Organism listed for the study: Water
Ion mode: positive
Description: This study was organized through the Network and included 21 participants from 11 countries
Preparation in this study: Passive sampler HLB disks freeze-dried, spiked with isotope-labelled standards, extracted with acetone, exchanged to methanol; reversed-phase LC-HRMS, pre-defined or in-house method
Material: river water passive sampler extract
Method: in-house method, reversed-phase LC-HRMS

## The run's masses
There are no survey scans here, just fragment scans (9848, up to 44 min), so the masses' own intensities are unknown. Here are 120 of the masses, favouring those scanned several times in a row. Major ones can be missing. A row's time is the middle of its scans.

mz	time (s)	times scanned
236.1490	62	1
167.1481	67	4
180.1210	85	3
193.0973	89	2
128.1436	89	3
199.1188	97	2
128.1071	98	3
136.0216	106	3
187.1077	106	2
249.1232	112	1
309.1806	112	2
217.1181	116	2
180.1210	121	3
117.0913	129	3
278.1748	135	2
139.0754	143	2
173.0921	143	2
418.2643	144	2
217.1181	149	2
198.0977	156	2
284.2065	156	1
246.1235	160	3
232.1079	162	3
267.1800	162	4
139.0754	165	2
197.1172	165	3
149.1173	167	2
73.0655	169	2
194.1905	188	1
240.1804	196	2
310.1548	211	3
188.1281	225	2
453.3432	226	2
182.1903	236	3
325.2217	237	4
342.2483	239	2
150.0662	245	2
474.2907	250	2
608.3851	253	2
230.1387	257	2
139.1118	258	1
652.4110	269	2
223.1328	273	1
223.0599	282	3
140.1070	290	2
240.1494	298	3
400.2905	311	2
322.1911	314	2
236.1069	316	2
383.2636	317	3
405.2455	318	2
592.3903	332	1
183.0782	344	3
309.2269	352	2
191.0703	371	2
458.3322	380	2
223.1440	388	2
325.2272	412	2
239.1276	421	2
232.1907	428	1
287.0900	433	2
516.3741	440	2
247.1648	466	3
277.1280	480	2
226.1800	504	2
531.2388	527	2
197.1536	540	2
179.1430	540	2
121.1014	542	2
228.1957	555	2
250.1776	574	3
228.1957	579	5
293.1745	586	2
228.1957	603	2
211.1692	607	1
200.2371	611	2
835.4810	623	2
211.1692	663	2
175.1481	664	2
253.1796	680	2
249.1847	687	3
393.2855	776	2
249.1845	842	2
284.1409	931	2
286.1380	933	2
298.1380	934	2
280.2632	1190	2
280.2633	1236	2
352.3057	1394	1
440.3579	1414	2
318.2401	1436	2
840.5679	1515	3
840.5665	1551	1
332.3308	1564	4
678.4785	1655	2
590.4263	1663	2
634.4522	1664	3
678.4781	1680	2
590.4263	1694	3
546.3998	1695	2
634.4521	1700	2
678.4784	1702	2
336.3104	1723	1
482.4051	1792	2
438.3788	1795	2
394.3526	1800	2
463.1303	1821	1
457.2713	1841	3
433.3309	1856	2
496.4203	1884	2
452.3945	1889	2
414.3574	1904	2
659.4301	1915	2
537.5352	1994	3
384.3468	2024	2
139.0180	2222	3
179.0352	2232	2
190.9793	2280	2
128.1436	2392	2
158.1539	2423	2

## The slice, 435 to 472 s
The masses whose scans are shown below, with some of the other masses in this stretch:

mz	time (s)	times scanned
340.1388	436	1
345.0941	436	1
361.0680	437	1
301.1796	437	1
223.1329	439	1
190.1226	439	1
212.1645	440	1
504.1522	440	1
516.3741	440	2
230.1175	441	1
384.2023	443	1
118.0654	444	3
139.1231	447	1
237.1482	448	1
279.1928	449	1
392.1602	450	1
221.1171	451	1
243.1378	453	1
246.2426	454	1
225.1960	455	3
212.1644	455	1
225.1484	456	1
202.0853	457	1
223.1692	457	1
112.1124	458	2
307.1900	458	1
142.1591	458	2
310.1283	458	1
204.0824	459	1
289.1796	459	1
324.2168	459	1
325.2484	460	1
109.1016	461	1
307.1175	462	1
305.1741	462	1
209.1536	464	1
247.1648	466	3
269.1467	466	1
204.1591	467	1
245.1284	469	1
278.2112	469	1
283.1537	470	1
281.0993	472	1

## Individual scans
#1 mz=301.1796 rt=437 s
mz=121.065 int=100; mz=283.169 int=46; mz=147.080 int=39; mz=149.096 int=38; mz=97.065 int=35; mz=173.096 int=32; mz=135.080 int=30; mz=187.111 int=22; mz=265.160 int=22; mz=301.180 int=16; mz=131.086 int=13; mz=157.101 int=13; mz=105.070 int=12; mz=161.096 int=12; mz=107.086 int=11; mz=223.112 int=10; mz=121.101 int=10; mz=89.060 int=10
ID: The ion is C19H25O3+. Estimated probability 1.00.
Fragment ions: 97.065 C6H9O+; 105.070 C8H9+; 107.086 C8H11+; 121.065 C8H9O+; 121.101 C9H13+; 131.086 C10H11+; 135.080 C9H11O+; 147.080 C10H11O+; 149.096 C10H13O+; 157.101 C12H13+; 161.096 C11H13O+; 173.096 C12H13O+; 187.111 C13H15O+; 223.112 C16H15O+; 265.160 C19H21O+ (loss of 2 H2O); 283.169 C19H23O2+ (loss of H2O); 301.180 C19H25O3+ precursor

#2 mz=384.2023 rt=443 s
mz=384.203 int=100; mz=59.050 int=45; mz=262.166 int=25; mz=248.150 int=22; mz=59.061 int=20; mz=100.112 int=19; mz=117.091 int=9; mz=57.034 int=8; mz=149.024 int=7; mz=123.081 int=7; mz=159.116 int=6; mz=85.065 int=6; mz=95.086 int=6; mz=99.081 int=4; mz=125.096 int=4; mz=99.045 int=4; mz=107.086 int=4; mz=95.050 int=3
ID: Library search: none. Formula: undetermined. Small ions: 125.096 C8H13O+, 123.081 C8H11O+, 117.091 C6H13O2+, 107.086 C8H11+, 100.112 C6H14N+, 99.081 C6H11O+, 99.045 C5H7O2+, 95.086 C7H11+, 95.050 C6H7O+, 85.065 C5H9O+.

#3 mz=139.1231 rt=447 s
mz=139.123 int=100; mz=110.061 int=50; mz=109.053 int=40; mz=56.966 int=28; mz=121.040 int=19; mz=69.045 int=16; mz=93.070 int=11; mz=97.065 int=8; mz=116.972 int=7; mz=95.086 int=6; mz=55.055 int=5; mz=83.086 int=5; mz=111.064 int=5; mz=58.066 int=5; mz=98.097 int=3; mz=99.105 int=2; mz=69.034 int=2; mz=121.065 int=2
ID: Best ion formula, uncertain: C8H15N2+. This spectrum alone may not be enough to confirm it.

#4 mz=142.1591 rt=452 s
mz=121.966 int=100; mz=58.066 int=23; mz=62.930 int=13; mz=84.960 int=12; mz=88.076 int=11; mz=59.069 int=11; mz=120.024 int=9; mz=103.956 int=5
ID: The ion is C9H20N+. This scan alone may not settle the call. Much of the strong signal is not assigned to this ion.

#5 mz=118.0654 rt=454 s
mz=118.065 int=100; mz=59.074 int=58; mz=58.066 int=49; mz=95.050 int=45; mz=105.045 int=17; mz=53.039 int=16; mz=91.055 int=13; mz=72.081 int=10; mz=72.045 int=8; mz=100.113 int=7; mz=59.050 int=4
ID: Best ion formula, uncertain: C8H8N+. This spectrum alone may not be enough to confirm it.

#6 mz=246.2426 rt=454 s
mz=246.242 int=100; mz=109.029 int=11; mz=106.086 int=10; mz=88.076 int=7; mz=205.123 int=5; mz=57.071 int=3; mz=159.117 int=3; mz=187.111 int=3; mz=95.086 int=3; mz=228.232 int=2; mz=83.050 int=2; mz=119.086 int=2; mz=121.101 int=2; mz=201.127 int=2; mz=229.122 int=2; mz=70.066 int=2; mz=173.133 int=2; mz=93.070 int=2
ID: The ion is C14H32NO2+. Estimated probability 0.99.
Fragment ions: 57.071 C4H9+; 83.050 C5H7O+; 93.070 C7H9+; 95.086 C7H11+; 121.101 C9H13+; 228.232 C14H30NO+ (loss of H2O); 246.242 C14H32NO2+ precursor

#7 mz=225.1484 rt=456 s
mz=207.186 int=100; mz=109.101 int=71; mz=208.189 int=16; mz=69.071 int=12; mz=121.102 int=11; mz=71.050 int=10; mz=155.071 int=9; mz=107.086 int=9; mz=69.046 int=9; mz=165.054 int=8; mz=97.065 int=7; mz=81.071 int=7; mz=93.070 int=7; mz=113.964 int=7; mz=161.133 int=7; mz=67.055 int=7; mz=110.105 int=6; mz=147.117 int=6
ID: C13H21O3+; most likely C13H20O3 as [M+H]+. No structure assigned.

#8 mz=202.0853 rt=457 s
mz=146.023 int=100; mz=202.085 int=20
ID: [M+H]+ of C7H12ClN5; best candidate, uncertain: Desethylterbuthylazine, CC(C)(C)Nc1nc(N)nc(Cl)n1. Estimated probability 0.57.
Possible structures for C7H12ClN5 [M+H]+ (probability): Desethylterbuthylazine, CC(C)(C)Nc1nc(N)nc(Cl)n1: 0.57; none of these: 0.43

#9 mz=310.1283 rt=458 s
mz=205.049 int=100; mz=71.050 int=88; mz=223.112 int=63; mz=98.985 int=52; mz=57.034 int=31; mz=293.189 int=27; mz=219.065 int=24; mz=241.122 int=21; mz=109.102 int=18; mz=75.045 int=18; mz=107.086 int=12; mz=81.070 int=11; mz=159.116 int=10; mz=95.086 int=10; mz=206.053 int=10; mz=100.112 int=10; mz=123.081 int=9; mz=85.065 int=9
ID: C15H20NO6+; most likely C15H16O6 as [M+NH4]+. No structure assigned. Estimated probability 0.77.
Fragment ions: 57.034 C3H5O+; 71.050 C4H7O+; 75.045 C3H7O2+; 81.070 C6H9+; 85.065 C5H9O+; 95.086 C7H11+; 107.086 C8H11+; 109.102 C8H13+; 123.081 C8H11O+; 159.116 C12H15+; 205.049 C11H9O4+; 219.065 C12H11O4+ (loss of C3H9NO2)

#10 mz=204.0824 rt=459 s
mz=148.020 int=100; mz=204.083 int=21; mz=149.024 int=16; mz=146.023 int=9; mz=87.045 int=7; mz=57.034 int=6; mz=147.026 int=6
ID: The ion is C7H13ClN5+. What was isolated is the M+2 isotope of that ion.

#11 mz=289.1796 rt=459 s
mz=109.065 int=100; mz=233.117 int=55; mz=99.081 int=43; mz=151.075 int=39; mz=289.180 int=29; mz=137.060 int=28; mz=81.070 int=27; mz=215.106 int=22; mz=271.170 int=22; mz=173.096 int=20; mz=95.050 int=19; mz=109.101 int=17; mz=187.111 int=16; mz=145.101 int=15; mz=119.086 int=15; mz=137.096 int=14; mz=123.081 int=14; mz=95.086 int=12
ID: The ion is C18H25O3+. Estimated probability 1.00.
Fragment ions: 81.070 C6H9+; 95.050 C6H7O+; 95.086 C7H11+; 99.081 C6H11O+; 109.065 C7H9O+; 109.101 C8H13+; 119.086 C9H11+; 123.081 C8H11O+; 137.060 C8H9O2+; 137.096 C9H13O+; 145.101 C11H13+; 151.075 C9H11O2+; 173.096 C12H13O+; 187.111 C13H15O+; 215.106 C14H15O2+ (loss of C4H10O); 233.117 C14H17O3+ (loss of C4H8); 271.170 C18H23O2+ (loss of H2O); 289.180 C18H25O3+ precursor

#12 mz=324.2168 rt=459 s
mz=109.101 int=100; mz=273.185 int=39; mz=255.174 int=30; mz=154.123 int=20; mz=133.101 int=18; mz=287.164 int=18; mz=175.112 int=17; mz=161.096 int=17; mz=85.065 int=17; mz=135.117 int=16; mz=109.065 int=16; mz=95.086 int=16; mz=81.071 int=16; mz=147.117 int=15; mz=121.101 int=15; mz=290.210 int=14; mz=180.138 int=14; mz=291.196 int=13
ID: The ion is C18H30NO4+. Estimated probability 0.97.
Fragment ions: 81.071 C6H9+; 85.065 C5H9O+; 95.086 C7H11+; 109.065 C7H9O+; 109.101 C8H13+; 121.101 C9H13+; 133.101 C10H13+; 135.117 C10H15+; 147.117 C11H15+; 154.123 C9H16NO+; 161.096 C11H13O+; 175.112 C12H15O+; 180.138 C11H18NO+

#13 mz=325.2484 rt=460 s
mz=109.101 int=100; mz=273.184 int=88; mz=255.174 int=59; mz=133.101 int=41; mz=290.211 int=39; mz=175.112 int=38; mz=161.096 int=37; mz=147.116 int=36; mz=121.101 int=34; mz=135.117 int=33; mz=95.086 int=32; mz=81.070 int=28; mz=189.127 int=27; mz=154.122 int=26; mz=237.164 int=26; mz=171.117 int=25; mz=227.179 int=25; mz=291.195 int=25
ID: Best ion formula, uncertain: C18H33N2O3+. This spectrum alone may not be enough to confirm it. Estimated probability 0.64.
Fragment ions: 81.070 C6H9+; 95.086 C7H11+; 109.101 C8H13+; 121.101 C9H13+; 133.101 C10H13+; 135.117 C10H15+; 147.116 C11H15+; 154.122 C9H16NO+; 161.096 C11H13O+; 171.117 C13H15+; 175.112 C12H15O+; 227.179 C17H23+; 290.211 C18H28NO2+ (loss of H2O + NH3)

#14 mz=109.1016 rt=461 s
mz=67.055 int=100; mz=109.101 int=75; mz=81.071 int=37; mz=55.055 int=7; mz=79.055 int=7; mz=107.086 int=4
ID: The ion is C8H13+. Estimated probability 1.00.
Fragment ions: 55.055 C4H7+ (loss of C4H6); 67.055 C5H7+ (loss of C3H6); 79.055 C6H7+ (loss of C2H6); 81.071 C6H9+ (loss of C2H4); 109.101 C8H13+ precursor

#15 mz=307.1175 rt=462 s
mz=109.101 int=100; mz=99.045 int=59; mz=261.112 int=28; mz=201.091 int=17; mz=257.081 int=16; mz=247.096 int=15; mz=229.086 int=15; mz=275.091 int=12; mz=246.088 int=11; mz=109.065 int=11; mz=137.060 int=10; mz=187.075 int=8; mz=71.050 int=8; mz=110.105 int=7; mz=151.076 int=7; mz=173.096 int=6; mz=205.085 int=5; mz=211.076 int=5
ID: C16H19O6+; most likely C16H18O6 as [M+H]+. No structure assigned. Estimated probability 0.94.
Fragment ions: 71.050 C4H7O+; 99.045 C5H7O2+; 109.065 C7H9O+; 109.101 C8H13+; 137.060 C8H9O2+; 151.076 C9H11O2+; 173.096 C12H13O+; 187.075 C12H11O2+; 201.091 C13H13O2+; 205.085 C12H13O3+; 211.076 C14H11O2+; 229.086 C14H13O3+ (loss of C2H6O3); 246.088 C14H14O4+•; 247.096 C14H15O4+ (loss of C2H4O2); 257.081 C15H13O4+; 261.112 C15H17O4+ (loss of CH2O2); 275.091 C15H15O5+ (loss of CH4O)

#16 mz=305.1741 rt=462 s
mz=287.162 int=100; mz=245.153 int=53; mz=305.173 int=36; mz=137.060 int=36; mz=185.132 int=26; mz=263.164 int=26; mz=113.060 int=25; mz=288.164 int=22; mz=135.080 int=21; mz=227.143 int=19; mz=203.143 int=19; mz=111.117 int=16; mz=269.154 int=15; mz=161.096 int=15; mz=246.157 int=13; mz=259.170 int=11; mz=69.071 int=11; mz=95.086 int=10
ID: Best ion formula, uncertain: C18H25O4+. Estimated probability 0.81.
Fragment ions: 69.071 C5H9+; 95.086 C7H11+; 111.117 C8H15+; 113.060 C6H9O2+; 135.080 C9H11O+; 137.060 C8H9O2+; 161.096 C11H13O+; 185.132 C14H17+; 203.143 C14H19O+; 227.143 C16H19O+ (loss of C2H6O3); 245.153 C16H21O2+ (loss of C2H4O2); 259.170 C17H23O2+ (loss of CH2O2); 263.164 C16H23O3+ (loss of C2H2O); 269.154 C18H21O2+ (loss of 2 H2O); 305.173 C18H25O4+ precursor

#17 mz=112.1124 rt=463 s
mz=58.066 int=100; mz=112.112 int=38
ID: Best ion formula, uncertain: C7H14N+. Possibly formed in the source. Estimated probability 0.70.
Fragment ions: 58.066 C3H8N+ (loss of C4H6); 112.112 C7H14N+ precursor

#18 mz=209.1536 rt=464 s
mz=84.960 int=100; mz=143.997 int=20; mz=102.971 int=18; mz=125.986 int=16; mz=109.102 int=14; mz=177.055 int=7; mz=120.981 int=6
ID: Best ion formula, uncertain: C13H21O2+. This spectrum alone may not be enough to confirm it. Much of the strong signal is not assigned to this ion.

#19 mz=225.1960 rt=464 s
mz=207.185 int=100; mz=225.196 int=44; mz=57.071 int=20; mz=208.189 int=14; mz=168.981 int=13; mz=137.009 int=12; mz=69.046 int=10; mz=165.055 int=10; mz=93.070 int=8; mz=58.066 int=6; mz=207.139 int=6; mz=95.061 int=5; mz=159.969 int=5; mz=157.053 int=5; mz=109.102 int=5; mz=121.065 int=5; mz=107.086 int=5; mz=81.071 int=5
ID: C13H25N2O+; most likely C13H24N2O as [M+H]+. No structure assigned. This scan alone may not settle the call. Estimated probability 0.89.
Fragment ions: 57.071 C4H9+; 58.066 C3H8N+; 69.046 C3H5N2+; 81.071 C6H9+; 93.070 C7H9+; 95.061 C5H7N2+; 107.086 C8H11+; 109.102 C8H13+; 121.065 C8H9O+; 207.185 C13H23N2+ (loss of H2O); 225.196 C13H25N2O+ precursor
Possible structures for C13H24N2O [M+H]+ (probability): 1-(1H-imidazol-2-yl)decan-1-ol, CCCCCCCCCC(O)c1ncc[nH]1: 0.33; 1-(1H-imidazol-2-yl)decan-2-ol, CCCCCCCCC(O)Cc1ncc[nH]1: 0.11; CCCCCCCCCC(O)c1cnc[nH]1 (in silico): 0.03; none of these: 0.53

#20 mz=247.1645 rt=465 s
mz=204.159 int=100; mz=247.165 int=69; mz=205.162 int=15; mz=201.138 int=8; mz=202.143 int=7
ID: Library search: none. Candidate ion formulas, none certain: C11H23N2O4+ 0.13. Neutral losses: HNCO to 204.159.

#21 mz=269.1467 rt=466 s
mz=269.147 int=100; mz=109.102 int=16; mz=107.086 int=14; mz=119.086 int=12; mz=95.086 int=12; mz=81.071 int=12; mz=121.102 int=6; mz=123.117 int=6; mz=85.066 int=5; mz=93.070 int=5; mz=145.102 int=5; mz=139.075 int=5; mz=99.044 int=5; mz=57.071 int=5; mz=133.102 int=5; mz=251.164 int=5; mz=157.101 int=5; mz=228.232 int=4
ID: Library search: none. Formula: undetermined. Small ions: 109.102 C8H13+, 99.044 C5H7O2+.

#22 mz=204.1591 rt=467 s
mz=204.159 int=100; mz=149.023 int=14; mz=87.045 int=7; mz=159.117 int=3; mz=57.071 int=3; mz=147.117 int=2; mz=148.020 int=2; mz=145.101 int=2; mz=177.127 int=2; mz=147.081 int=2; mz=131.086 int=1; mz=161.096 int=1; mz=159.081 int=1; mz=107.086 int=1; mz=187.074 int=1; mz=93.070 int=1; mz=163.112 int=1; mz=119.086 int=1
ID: Best ion formula, uncertain: C10H22NO3+. This spectrum alone may not be enough to confirm it.

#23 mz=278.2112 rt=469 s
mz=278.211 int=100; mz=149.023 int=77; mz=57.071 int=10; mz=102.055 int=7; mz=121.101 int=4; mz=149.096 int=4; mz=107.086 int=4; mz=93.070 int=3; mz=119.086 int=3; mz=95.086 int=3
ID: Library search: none. Formula: undetermined. Small ions: 121.101 C9H13+, 102.055 C4H8NO2+.

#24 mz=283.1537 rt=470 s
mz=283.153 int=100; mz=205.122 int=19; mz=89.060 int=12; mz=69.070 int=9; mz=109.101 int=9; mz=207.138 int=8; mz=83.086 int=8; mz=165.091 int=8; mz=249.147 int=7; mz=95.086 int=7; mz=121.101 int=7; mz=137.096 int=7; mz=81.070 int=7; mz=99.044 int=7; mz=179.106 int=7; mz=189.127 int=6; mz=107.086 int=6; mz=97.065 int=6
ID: C15H23O5+; most likely C15H22O5 as [M+H]+. No structure assigned. Estimated probability 0.92.
Fragment ions: 69.070 C5H9+; 81.070 C6H9+; 83.086 C6H11+; 89.060 C4H9O2+; 95.086 C7H11+; 97.065 C6H9O+; 99.044 C5H7O2+; 107.086 C8H11+; 109.101 C8H13+; 121.101 C9H13+; 137.096 C9H13O+; 165.091 C10H13O2+; 179.106 C11H15O2+; 189.127 C13H17O+ (loss of C2H6O4); 205.122 C13H17O2+ (loss of C2H6O3); 207.138 C13H19O2+ (loss of C2H4O3); 283.153 C15H23O5+ precursor
Possible structures for C15H22O5 [M+H]+ (probability): COC12OOC(C)(C)C=C1C(=O)C(C)(C)C(=O)C2(C)C: 0.07; CC(C)C1C=C2C(=O)C(C)(C)C(=O)C(C)(C)C2(O)OO1: 0.06; COC(=O)CC12C=C(OO1)C1C(C)(C)CCCC1(C)O2: 0.05; none of these: 0.82

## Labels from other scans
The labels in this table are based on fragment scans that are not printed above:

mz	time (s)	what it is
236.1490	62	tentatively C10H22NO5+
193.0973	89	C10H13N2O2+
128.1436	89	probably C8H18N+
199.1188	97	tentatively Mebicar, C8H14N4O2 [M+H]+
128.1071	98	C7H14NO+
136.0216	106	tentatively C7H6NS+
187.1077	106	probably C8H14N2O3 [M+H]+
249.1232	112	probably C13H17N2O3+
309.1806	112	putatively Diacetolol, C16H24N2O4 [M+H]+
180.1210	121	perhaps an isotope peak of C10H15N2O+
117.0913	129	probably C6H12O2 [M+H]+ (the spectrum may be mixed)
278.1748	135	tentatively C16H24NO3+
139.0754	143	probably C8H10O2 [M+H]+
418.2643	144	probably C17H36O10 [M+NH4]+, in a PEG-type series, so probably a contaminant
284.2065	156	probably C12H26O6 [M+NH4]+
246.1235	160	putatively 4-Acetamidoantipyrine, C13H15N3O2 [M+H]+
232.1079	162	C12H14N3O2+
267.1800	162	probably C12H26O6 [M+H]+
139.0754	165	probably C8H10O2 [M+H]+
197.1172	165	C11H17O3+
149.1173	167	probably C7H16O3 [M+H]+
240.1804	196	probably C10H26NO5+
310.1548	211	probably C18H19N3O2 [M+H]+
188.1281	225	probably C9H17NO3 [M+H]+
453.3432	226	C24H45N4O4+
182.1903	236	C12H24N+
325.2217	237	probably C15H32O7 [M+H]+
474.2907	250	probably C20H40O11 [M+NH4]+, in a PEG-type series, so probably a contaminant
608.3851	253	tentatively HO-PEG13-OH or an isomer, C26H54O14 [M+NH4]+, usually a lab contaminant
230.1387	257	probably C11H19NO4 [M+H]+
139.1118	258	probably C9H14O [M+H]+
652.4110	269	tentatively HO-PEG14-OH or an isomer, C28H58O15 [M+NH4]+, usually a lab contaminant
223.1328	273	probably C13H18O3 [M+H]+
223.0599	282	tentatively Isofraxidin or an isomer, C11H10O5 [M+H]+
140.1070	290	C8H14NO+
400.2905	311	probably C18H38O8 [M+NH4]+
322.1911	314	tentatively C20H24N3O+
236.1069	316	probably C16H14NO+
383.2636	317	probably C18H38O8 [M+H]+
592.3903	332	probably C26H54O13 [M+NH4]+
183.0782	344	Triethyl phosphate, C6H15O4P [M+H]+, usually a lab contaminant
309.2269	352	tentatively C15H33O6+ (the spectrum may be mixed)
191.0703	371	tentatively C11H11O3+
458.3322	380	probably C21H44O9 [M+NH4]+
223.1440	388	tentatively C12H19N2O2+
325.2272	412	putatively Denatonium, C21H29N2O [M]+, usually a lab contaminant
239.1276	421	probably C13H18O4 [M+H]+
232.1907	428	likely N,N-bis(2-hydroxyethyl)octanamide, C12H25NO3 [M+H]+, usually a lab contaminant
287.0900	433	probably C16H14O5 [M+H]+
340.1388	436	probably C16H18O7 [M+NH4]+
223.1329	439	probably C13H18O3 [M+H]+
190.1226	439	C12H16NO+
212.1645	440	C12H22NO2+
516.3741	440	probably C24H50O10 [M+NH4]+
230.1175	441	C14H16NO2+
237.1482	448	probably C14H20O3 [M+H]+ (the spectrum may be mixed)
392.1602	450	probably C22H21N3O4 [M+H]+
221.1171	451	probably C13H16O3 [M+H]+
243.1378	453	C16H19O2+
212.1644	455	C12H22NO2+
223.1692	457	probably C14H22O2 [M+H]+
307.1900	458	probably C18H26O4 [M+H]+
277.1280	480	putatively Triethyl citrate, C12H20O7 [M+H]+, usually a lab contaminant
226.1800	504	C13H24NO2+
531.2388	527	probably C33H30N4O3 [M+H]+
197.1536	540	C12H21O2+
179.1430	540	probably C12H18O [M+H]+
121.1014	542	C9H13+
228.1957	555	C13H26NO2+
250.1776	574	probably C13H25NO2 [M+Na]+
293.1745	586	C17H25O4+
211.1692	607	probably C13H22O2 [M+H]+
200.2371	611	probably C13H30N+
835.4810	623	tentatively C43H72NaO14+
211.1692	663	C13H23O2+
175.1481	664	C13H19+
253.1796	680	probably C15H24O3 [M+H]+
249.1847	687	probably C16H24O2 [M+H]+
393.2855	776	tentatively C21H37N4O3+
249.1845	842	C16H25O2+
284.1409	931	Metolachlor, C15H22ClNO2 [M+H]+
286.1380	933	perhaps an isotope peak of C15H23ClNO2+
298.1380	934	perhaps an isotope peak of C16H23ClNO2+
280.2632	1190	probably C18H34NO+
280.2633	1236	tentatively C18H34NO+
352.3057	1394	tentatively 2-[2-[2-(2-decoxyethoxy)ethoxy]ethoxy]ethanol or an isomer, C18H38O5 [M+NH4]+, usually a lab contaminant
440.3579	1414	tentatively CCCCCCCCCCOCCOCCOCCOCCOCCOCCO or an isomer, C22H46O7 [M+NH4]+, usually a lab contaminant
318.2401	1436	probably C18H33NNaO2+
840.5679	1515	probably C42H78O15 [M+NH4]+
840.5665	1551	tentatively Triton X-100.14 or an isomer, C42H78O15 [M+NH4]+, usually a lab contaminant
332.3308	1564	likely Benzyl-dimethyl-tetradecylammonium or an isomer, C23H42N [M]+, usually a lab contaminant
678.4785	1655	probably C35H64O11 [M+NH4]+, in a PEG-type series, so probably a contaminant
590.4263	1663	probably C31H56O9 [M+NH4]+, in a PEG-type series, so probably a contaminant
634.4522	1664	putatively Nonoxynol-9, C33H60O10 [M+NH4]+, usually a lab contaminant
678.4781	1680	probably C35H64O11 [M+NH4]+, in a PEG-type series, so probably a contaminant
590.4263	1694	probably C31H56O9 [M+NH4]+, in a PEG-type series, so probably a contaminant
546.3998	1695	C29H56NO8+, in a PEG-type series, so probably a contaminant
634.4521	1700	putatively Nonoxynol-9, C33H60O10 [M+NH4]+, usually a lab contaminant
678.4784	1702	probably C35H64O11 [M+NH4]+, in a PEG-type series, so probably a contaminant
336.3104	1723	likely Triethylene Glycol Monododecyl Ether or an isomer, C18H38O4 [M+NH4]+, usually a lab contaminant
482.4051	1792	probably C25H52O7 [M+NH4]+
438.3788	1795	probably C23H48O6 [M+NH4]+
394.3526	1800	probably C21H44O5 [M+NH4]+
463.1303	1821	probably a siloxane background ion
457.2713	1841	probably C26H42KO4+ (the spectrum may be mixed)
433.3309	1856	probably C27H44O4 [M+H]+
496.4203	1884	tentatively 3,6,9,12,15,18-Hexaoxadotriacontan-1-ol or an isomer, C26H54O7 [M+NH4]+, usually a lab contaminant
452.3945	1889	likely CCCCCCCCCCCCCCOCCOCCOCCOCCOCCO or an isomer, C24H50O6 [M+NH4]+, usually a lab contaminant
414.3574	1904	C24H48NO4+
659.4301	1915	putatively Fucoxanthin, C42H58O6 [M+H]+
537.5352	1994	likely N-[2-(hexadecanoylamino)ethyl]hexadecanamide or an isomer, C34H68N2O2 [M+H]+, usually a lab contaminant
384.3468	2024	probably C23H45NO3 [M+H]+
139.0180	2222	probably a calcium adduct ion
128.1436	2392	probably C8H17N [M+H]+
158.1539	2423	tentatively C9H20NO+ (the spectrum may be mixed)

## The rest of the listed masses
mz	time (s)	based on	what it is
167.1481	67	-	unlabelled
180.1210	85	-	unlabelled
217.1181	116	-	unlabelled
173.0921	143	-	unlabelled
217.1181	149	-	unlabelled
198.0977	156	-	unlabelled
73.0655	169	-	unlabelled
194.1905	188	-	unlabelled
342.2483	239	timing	probably [M+NH4]+ of the molecule that gives 325.2217 (C15H32O7)
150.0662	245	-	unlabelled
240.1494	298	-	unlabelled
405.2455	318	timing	probably [M+Na]+ of the molecule that gives 383.2636 (C18H38O8)
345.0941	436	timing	probably [M+Na]+ of the molecule that gives 340.1388 (C16H18O7)
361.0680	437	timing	probably [M+K]+ of the molecule that gives 340.1388 (C16H18O7)
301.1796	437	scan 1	C19H25O3+
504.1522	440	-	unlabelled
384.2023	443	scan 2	unlabelled
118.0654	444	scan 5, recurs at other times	tentatively C8H8N+ (perhaps background, or a peak's tail)
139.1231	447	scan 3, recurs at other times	tentatively C8H15N2+ (perhaps background, or a peak's tail)
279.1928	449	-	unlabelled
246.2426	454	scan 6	C14H32NO2+
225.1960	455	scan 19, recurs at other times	probably C13H24N2O [M+H]+ (perhaps background, or a peak's tail)
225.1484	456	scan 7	probably C13H20O3 [M+H]+
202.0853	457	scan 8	tentatively Desethylterbuthylazine, C7H12ClN5 [M+H]+
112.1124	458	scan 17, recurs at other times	tentatively C7H14N+ (perhaps background, or a peak's tail)
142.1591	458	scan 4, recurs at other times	probably C9H20N+ (the spectrum may be mixed) (perhaps background, or a peak's tail)
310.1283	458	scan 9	probably C15H16O6 [M+NH4]+
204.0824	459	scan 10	perhaps an isotope peak of C7H13ClN5+
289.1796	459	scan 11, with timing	probably [M+H-H2O]+ of the molecule that gives 307.1900 (C18H26O4)
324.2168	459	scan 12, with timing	probably [M+NH4]+ of the molecule that gives 307.1900 (C18H26O4)
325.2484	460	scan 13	tentatively C18H33N2O3+
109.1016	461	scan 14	C8H13+
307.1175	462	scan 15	probably C16H18O6 [M+H]+
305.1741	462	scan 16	tentatively C18H25O4+
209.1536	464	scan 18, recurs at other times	tentatively C13H21O2+ (the spectrum may be mixed) (perhaps background, or a peak's tail)
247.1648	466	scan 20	unlabelled
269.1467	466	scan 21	unlabelled
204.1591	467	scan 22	tentatively C10H22NO3+
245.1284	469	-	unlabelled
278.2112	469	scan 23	unlabelled
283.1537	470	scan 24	probably C15H22O5 [M+H]+
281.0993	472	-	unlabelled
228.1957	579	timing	probably [M+H]+ of the molecule that gives 250.1776 (C13H25NO2)
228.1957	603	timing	probably [M+NH4]+ of the molecule that gives 211.1692 (C13H22O2)
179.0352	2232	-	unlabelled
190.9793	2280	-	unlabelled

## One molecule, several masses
- At 237 s, 2 masses probably come from one molecule, C15H32O7: 325.2217 [M+H]+ and 342.2483 [M+NH4]+.
- At 317 s, 2 masses probably come from one molecule, C18H38O8: 383.2636 [M+H]+ and 405.2455 [M+Na]+.
- At 436 s, 3 masses probably come from one molecule, C16H18O7: 340.1388 [M+NH4]+, 345.0941 [M+Na]+ and 361.0680 [M+K]+.
- At 458 s, 3 masses probably come from one molecule, C18H26O4: 307.1900 [M+H]+, 324.2168 [M+NH4]+ and 289.1796 [M+H-H2O]+.
- At 574 s, 2 masses probably come from one molecule, C13H25NO2: 250.1776 [M+Na]+ and 228.1957 [M+H]+.
- At 607 s, 2 masses probably come from one molecule, C13H22O2: 211.1692 [M+H]+ and 228.1957 [M+NH4]+.